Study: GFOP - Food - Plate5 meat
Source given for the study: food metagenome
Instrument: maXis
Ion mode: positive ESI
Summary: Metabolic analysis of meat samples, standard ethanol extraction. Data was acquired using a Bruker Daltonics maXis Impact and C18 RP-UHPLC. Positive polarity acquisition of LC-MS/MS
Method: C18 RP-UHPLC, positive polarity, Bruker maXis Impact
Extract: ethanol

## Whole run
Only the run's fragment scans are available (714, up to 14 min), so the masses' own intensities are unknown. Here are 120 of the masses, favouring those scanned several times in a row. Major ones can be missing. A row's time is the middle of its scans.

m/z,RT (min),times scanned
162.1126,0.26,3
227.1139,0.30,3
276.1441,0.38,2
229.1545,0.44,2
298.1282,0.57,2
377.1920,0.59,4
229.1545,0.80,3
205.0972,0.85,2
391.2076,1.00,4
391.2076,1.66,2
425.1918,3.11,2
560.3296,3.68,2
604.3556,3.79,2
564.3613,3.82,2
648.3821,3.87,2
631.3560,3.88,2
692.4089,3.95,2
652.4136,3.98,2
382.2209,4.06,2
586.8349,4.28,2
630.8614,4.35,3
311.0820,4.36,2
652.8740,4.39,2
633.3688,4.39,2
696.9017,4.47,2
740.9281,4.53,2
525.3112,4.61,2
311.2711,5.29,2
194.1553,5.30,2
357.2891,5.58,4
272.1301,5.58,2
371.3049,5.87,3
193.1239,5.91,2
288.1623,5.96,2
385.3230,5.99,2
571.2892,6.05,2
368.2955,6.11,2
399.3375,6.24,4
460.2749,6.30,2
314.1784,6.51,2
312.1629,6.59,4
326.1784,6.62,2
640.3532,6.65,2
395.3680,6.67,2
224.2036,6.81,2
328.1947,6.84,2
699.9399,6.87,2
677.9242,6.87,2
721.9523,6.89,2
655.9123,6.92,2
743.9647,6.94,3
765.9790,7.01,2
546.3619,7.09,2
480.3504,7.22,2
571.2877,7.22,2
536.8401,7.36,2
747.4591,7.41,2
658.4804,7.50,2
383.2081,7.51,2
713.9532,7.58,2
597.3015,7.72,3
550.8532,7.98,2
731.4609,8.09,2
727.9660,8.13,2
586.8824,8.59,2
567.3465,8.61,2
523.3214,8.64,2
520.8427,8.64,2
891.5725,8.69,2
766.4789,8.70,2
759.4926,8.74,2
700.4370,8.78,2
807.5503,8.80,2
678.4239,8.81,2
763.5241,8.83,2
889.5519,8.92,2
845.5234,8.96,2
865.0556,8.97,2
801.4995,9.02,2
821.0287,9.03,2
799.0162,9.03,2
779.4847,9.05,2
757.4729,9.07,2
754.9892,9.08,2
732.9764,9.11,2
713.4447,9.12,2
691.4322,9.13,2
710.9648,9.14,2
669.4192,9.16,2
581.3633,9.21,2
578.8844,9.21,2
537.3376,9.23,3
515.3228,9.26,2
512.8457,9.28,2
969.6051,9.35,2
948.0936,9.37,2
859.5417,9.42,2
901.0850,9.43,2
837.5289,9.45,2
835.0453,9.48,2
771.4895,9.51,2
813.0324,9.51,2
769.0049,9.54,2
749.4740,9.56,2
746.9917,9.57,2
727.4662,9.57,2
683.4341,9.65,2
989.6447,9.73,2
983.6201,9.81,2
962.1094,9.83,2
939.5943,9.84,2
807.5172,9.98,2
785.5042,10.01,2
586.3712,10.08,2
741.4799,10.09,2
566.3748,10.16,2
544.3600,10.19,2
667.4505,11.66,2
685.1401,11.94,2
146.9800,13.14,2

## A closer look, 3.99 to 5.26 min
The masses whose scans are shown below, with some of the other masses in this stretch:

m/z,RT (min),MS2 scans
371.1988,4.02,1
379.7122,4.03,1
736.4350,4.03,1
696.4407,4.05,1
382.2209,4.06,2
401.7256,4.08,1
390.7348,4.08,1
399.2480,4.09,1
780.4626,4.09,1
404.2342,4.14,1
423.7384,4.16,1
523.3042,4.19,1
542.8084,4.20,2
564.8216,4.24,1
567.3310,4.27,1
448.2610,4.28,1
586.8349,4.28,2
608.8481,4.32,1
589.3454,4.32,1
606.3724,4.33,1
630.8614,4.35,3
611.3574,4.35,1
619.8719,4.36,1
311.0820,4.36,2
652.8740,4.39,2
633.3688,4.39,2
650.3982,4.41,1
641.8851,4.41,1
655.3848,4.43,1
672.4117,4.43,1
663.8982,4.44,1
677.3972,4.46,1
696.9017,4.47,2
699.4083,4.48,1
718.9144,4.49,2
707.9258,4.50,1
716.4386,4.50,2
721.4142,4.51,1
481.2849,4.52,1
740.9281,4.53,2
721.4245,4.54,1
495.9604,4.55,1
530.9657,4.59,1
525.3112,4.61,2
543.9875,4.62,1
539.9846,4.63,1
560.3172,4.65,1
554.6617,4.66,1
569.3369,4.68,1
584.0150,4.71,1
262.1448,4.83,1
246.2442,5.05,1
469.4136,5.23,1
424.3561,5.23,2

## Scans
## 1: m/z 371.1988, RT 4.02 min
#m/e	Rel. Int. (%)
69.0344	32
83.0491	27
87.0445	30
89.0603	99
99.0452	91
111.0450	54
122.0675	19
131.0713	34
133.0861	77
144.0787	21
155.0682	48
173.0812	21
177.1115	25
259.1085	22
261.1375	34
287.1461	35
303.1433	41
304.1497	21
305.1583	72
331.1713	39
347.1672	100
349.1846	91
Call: By mass alone: 89.0603 C4H9O2+, 87.0445 C4H7O2+.

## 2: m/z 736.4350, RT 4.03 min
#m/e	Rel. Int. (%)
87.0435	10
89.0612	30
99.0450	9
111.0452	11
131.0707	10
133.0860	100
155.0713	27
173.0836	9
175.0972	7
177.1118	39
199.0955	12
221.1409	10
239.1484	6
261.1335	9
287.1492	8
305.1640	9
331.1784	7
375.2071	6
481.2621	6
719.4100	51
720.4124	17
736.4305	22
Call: Ion formula probably C32H66NO17+. Estimated probability 0.56.
Peak formulas, by exact mass: 87.0435: C4H7O2+; 89.0612: C4H9O2+; 99.0450: C5H7O2+; 111.0452: C6H7O2+; 131.0707: C6H11O3+; 155.0713: C8H11O3+; 175.0972: C8H15O4+; 177.1118: C8H17O4+; 199.0955: C10H15O4+; 221.1409: C10H21O5+; 239.1484: C10H23O6+; 261.1335: C12H21O6+; 287.1492: C14H23O6+; 331.1784: C16H27O7+; 719.4100: C32H63O17+ loss of NH3; 736.4305: C32H66NO17+ precursor

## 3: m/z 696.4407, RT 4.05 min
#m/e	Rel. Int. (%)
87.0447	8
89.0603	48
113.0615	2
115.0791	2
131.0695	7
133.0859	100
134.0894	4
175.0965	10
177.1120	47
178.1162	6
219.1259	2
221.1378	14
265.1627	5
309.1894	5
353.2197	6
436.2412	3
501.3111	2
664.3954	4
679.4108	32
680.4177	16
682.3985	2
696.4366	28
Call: Likely HO-PEG15-OH, OCCOCCOCCOCCOCCOCCOCCOCCOCCOCCOCCOCCOCCOCCOCCO (C30H62O16, [M+NH4]+). Estimated probability 0.75. Class: Organooxygen compounds.
Peak formulas, by exact mass: 87.0447: C4H7O2+; 89.0603: C4H9O2+ (*CCOCCO); 131.0695: C6H11O3+; 175.0965: C8H15O4+; 177.1120: C8H17O4+ (*CCOCCOCCOCCO); 221.1378: C10H21O5+ (*CCOCCOCCOCCOCCO); 309.1894: C14H29O7+ (*CCOCCOCCOCCOCCOCCOCCO); 353.2197: C16H33O8+ (*CCOCCOCCOCCOCCOCCOCCOCCO); 679.4108: C30H63O16+ loss of NH3; 696.4366: C30H66NO16+ precursor
Chance of each structure for C30H62O16 [M+NH4]+: 0.75 HO-PEG15-OH, OCCOCCOCCOCCOCCOCCOCCOCCOCCOCCOCCOCCOCCOCCOCCO; 0.25 other

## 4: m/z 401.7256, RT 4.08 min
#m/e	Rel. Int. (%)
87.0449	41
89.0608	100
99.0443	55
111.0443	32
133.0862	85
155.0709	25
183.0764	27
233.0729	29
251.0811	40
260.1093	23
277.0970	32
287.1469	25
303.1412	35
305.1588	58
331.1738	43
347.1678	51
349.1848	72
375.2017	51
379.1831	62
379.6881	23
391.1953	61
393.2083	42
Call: By mass alone: 89.0608 C4H9O2+, 87.0449 C4H7O2+.

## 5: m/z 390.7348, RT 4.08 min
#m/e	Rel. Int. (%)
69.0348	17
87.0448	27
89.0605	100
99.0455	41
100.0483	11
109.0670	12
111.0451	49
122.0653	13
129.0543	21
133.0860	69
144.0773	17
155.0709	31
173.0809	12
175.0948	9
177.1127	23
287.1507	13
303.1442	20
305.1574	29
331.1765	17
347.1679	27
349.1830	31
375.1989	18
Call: By mass alone: 89.0605 C4H9O2+, 87.0448 C4H7O2+.

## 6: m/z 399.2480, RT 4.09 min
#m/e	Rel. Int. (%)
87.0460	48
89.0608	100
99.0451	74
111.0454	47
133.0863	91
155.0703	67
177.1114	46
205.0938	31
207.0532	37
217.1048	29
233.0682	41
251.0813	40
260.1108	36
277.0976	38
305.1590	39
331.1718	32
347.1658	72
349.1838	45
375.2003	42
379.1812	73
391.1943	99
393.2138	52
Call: By mass alone: 89.0608 C4H9O2+, 87.0460 C4H7O2+.

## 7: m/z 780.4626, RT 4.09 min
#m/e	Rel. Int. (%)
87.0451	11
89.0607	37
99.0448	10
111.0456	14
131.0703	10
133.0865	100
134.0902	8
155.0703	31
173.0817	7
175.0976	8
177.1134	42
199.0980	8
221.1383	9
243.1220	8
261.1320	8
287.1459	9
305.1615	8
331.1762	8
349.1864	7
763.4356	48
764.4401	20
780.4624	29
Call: Precursor loses NH3 to 763.4356. By mass alone: 89.0607 C4H9O2+, 87.0451 C4H7O2+.

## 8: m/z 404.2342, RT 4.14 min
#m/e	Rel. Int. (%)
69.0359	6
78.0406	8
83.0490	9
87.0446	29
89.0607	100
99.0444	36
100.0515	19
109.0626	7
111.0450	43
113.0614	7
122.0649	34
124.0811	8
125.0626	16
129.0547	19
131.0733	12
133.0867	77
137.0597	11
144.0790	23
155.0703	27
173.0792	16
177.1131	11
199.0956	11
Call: By mass alone: 113.0614 C6H9O2+, 89.0607 C4H9O2+, 87.0446 C4H7O2+.

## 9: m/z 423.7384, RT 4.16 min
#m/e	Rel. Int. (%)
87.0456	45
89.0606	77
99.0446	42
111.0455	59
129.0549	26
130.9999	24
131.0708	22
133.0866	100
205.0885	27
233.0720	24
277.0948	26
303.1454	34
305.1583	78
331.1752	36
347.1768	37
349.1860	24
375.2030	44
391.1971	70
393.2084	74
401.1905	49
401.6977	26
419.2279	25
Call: By mass alone: 89.0606 C4H9O2+, 87.0456 C4H7O2+.

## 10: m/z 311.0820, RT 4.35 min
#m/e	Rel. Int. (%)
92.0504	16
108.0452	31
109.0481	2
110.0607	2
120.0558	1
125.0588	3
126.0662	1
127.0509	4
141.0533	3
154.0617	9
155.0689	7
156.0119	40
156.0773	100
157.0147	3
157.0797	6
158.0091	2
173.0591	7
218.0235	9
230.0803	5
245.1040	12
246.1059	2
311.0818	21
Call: The ion is C12H15N4O4S+. Estimated probability 1.00. Class: Benzene and substituted derivatives.
Peak formulas, by exact mass: 92.0504: C6H6N+; 108.0452: C6H6NO+; 127.0509: C5H7N2O2+; 154.0617: C6H8N3O2+; 156.0119: C6H6NO2S+; 156.0773: C6H10N3O2+; 218.0235: C6H8N3O4S+ loss of C6H7N; 245.1040: C12H13N4O2+ loss of H2O2S; 311.0818: C12H15N4O4S+ precursor

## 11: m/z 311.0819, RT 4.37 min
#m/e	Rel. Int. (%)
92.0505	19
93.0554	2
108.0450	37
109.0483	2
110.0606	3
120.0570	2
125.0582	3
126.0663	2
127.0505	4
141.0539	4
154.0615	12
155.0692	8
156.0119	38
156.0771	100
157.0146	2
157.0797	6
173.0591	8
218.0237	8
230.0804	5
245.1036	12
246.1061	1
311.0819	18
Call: The ion is C12H15N4O4S+. Estimated probability 1.00. Class: Benzene and substituted derivatives.
Peak formulas, by exact mass: 92.0505: C6H6N+; 108.0450: C6H6NO+; 154.0615: C6H8N3O2+; 156.0119: C6H6NO2S+; 156.0771: C6H10N3O2+; 218.0237: C6H8N3O4S+ loss of C6H7N; 245.1036: C12H13N4O2+ loss of H2O2S; 311.0819: C12H15N4O4S+ precursor

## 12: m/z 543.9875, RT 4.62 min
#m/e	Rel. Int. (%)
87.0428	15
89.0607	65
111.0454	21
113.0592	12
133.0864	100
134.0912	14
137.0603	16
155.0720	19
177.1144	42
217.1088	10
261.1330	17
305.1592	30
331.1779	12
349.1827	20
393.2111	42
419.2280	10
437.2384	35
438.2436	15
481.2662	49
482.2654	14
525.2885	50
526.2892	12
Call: By mass alone: 89.0607 C4H9O2+, 87.0428 C4H7O2+.

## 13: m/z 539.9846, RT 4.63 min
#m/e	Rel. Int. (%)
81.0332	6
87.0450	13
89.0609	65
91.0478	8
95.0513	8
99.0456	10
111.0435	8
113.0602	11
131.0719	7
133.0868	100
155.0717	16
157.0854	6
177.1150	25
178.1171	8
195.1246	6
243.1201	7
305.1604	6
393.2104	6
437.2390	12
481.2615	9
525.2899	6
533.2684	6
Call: By mass alone: 99.0456 C5H7O2+, 89.0609 C4H9O2+, 87.0450 C4H7O2+.

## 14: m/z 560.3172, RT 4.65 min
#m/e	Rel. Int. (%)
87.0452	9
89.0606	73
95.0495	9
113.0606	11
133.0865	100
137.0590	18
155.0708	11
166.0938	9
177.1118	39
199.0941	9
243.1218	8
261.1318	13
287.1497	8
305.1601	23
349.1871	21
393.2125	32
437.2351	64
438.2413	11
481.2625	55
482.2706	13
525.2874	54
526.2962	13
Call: Precursor loses C6H6 to 482.2706. By mass alone: 89.0606 C4H9O2+, 87.0452 C4H7O2+.

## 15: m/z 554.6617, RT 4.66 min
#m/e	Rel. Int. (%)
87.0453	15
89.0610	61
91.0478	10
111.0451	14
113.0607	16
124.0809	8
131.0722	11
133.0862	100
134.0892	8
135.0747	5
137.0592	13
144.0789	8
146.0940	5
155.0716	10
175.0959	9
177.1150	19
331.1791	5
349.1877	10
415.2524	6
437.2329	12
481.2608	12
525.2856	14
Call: By mass alone: 89.0610 C4H9O2+, 87.0453 C4H7O2+.

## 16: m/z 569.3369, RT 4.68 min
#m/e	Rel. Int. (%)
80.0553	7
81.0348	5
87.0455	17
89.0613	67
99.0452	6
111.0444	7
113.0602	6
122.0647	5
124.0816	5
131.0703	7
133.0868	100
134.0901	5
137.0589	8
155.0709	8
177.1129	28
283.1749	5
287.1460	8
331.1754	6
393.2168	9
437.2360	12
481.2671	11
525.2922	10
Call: By mass alone: 89.0613 C4H9O2+, 87.0455 C4H7O2+.

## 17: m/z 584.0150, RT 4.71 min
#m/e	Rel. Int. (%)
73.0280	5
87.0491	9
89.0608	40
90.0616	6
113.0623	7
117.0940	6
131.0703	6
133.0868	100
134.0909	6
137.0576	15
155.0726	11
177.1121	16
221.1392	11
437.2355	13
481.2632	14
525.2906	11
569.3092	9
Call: By mass alone: 89.0608 C4H9O2+, 73.0280 C3H5O2+.

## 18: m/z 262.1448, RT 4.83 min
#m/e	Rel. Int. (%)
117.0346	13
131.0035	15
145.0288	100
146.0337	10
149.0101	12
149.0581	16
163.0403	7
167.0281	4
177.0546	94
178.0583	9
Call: [M+H]+ of C15H19NO3; best candidate, uncertain: COc1cc(C=CC(=O)N2CCCCC2)ccc1O. Estimated probability 0.70.
Peak formulas, by exact mass: 117.0346: C8H5O+; 145.0288: C9H5O2+; 163.0403: C9H7O3+ loss of C6H13N; 177.0546: C10H9O3+ loss of C5H11N
Chance of each structure for C15H19NO3 [M+H]+: 0.70 COc1cc(C=CC(=O)N2CCCCC2)ccc1O; 0.30 other

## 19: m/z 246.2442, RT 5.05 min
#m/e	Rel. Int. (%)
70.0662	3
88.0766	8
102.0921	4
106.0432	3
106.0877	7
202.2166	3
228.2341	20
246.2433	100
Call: The ion is C14H32NO2+. Estimated probability 1.00.
Peak formulas, by exact mass: 202.2166: C12H28NO+ loss of C2H4O; 228.2341: C14H30NO+ loss of H2O; 246.2433: C14H32NO2+ precursor

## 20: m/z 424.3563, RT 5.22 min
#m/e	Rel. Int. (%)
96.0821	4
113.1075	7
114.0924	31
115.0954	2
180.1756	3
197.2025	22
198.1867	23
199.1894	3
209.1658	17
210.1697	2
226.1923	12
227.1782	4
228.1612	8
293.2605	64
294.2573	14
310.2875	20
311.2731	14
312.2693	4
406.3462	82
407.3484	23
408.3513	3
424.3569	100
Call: Likely formula C24H45N3O3 ([M+H]+, ion C24H46N3O3+). Estimated probability 0.74.
Peak formulas, by exact mass: 96.0821: C6H10N+; 113.1075: C6H13N2+; 114.0924: C6H12NO+; 197.2025: C12H25N2+; 198.1867: C12H24NO+; 209.1658: C12H21N2O+; 226.1923: C12H24N3O+; 228.1612: C12H22NO3+; 293.2605: C18H33N2O+; 294.2573: C17H32N3O+; 310.2875: C18H36N3O+; 312.2693: C22H34N+; 406.3462: C24H44N3O2+ loss of H2O; 424.3569: C24H46N3O3+ precursor

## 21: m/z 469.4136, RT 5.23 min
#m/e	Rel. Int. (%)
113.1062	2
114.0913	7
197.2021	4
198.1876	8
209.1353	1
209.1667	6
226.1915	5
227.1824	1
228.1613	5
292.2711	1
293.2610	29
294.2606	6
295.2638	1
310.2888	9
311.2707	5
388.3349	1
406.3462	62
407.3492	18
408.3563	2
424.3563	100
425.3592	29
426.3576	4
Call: Precursor loses C2H7N to 424.3563. Formula candidates: C26H53N4O3+ 0.14.

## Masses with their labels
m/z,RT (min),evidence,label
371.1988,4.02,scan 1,unassigned
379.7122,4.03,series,"likely a PEG-type polymer or detergent, one of a series 44.026 Da apart in neutral mass"
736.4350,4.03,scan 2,"tentatively C32H66NO17+, in a PEG-type series, so probably a contaminant"
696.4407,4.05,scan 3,"likely HO-PEG15-OH, C30H62O16 [M+NH4]+, usually a lab contaminant"
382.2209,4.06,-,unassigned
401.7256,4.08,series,"likely a PEG-type polymer or detergent, one of a series 44.026 Da apart in neutral mass"
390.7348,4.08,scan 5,unassigned
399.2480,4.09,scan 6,unassigned
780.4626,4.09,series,"likely a PEG-type polymer or detergent, one of a series 44.026 Da apart in neutral mass"
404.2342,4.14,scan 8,unassigned
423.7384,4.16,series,"likely a PEG-type polymer or detergent, one of a series 44.026 Da apart in neutral mass"
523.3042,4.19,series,"likely a PEG-type polymer or detergent, one of a series 44.026 Da apart in neutral mass"
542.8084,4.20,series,"likely a PEG-type polymer or detergent, one of a series 44.026 Da apart in neutral mass"
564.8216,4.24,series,"likely a PEG-type polymer or detergent, one of a series 44.026 Da apart in neutral mass"
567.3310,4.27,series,"likely a PEG-type polymer or detergent, one of a series 44.026 Da apart in neutral mass"
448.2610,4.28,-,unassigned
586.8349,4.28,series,"likely a PEG-type polymer or detergent, one of a series 44.026 Da apart in neutral mass"
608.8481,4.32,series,"likely a PEG-type polymer or detergent, one of a series 44.026 Da apart in neutral mass"
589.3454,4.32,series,"likely a PEG-type polymer or detergent, one of a series 44.026 Da apart in neutral mass"
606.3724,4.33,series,"likely a PEG-type polymer or detergent, one of a series 44.026 Da apart in neutral mass"
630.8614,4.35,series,"likely a PEG-type polymer or detergent, one of a series 44.026 Da apart in neutral mass"
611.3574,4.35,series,"likely a PEG-type polymer or detergent, one of a series 44.026 Da apart in neutral mass"
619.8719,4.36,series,"likely a PEG-type polymer or detergent, one of a series 44.026 Da apart in neutral mass"
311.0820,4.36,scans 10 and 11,C12H15N4O4S+
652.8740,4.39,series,"likely a PEG-type polymer or detergent, one of a series 44.026 Da apart in neutral mass"
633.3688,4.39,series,"likely a PEG-type polymer or detergent, one of a series 44.026 Da apart in neutral mass"
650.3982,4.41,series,"likely a PEG-type polymer or detergent, one of a series 44.026 Da apart in neutral mass"
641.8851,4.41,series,"likely a PEG-type polymer or detergent, one of a series 44.026 Da apart in neutral mass"
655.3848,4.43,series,"likely a PEG-type polymer or detergent, one of a series 44.026 Da apart in neutral mass"
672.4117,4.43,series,"likely a PEG-type polymer or detergent, one of a series 44.026 Da apart in neutral mass"
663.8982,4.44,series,"likely a PEG-type polymer or detergent, one of a series 44.026 Da apart in neutral mass"
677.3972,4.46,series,"likely a PEG-type polymer or detergent, one of a series 44.026 Da apart in neutral mass"
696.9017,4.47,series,"likely a PEG-type polymer or detergent, one of a series 44.026 Da apart in neutral mass"
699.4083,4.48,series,"likely a PEG-type polymer or detergent, one of a series 44.026 Da apart in neutral mass"
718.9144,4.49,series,"likely a PEG-type polymer or detergent, one of a series 44.026 Da apart in neutral mass"
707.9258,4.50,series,"likely a PEG-type polymer or detergent, one of a series 44.026 Da apart in neutral mass"
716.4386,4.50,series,"likely a PEG-type polymer or detergent, one of a series 44.026 Da apart in neutral mass"
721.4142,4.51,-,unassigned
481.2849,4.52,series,"likely a PEG-type polymer or detergent, one of a series 44.026 Da apart in neutral mass"
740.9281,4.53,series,"likely a PEG-type polymer or detergent, one of a series 44.026 Da apart in neutral mass"
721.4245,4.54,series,"likely a PEG-type polymer or detergent, one of a series 44.026 Da apart in neutral mass"
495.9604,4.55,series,"likely a PEG-type polymer or detergent, one of a series 44.026 Da apart in neutral mass"
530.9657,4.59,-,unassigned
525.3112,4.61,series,"likely a PEG-type polymer or detergent, one of a series 44.026 Da apart in neutral mass"
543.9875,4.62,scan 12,unassigned
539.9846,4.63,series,"likely a PEG-type polymer or detergent, one of a series 44.026 Da apart in neutral mass"
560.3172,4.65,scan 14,unassigned
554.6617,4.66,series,"likely a PEG-type polymer or detergent, one of a series 44.026 Da apart in neutral mass"
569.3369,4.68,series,"likely a PEG-type polymer or detergent, one of a series 44.026 Da apart in neutral mass"
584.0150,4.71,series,"likely a PEG-type polymer or detergent, one of a series 44.026 Da apart in neutral mass"
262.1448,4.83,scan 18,"tentatively COc1cc(C=CC(=O)N2CCCCC2)ccc1O, C15H19NO3 [M+H]+"
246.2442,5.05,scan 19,C14H32NO2+
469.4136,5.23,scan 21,unassigned
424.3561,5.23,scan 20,probably C24H45N3O3 [M+H]+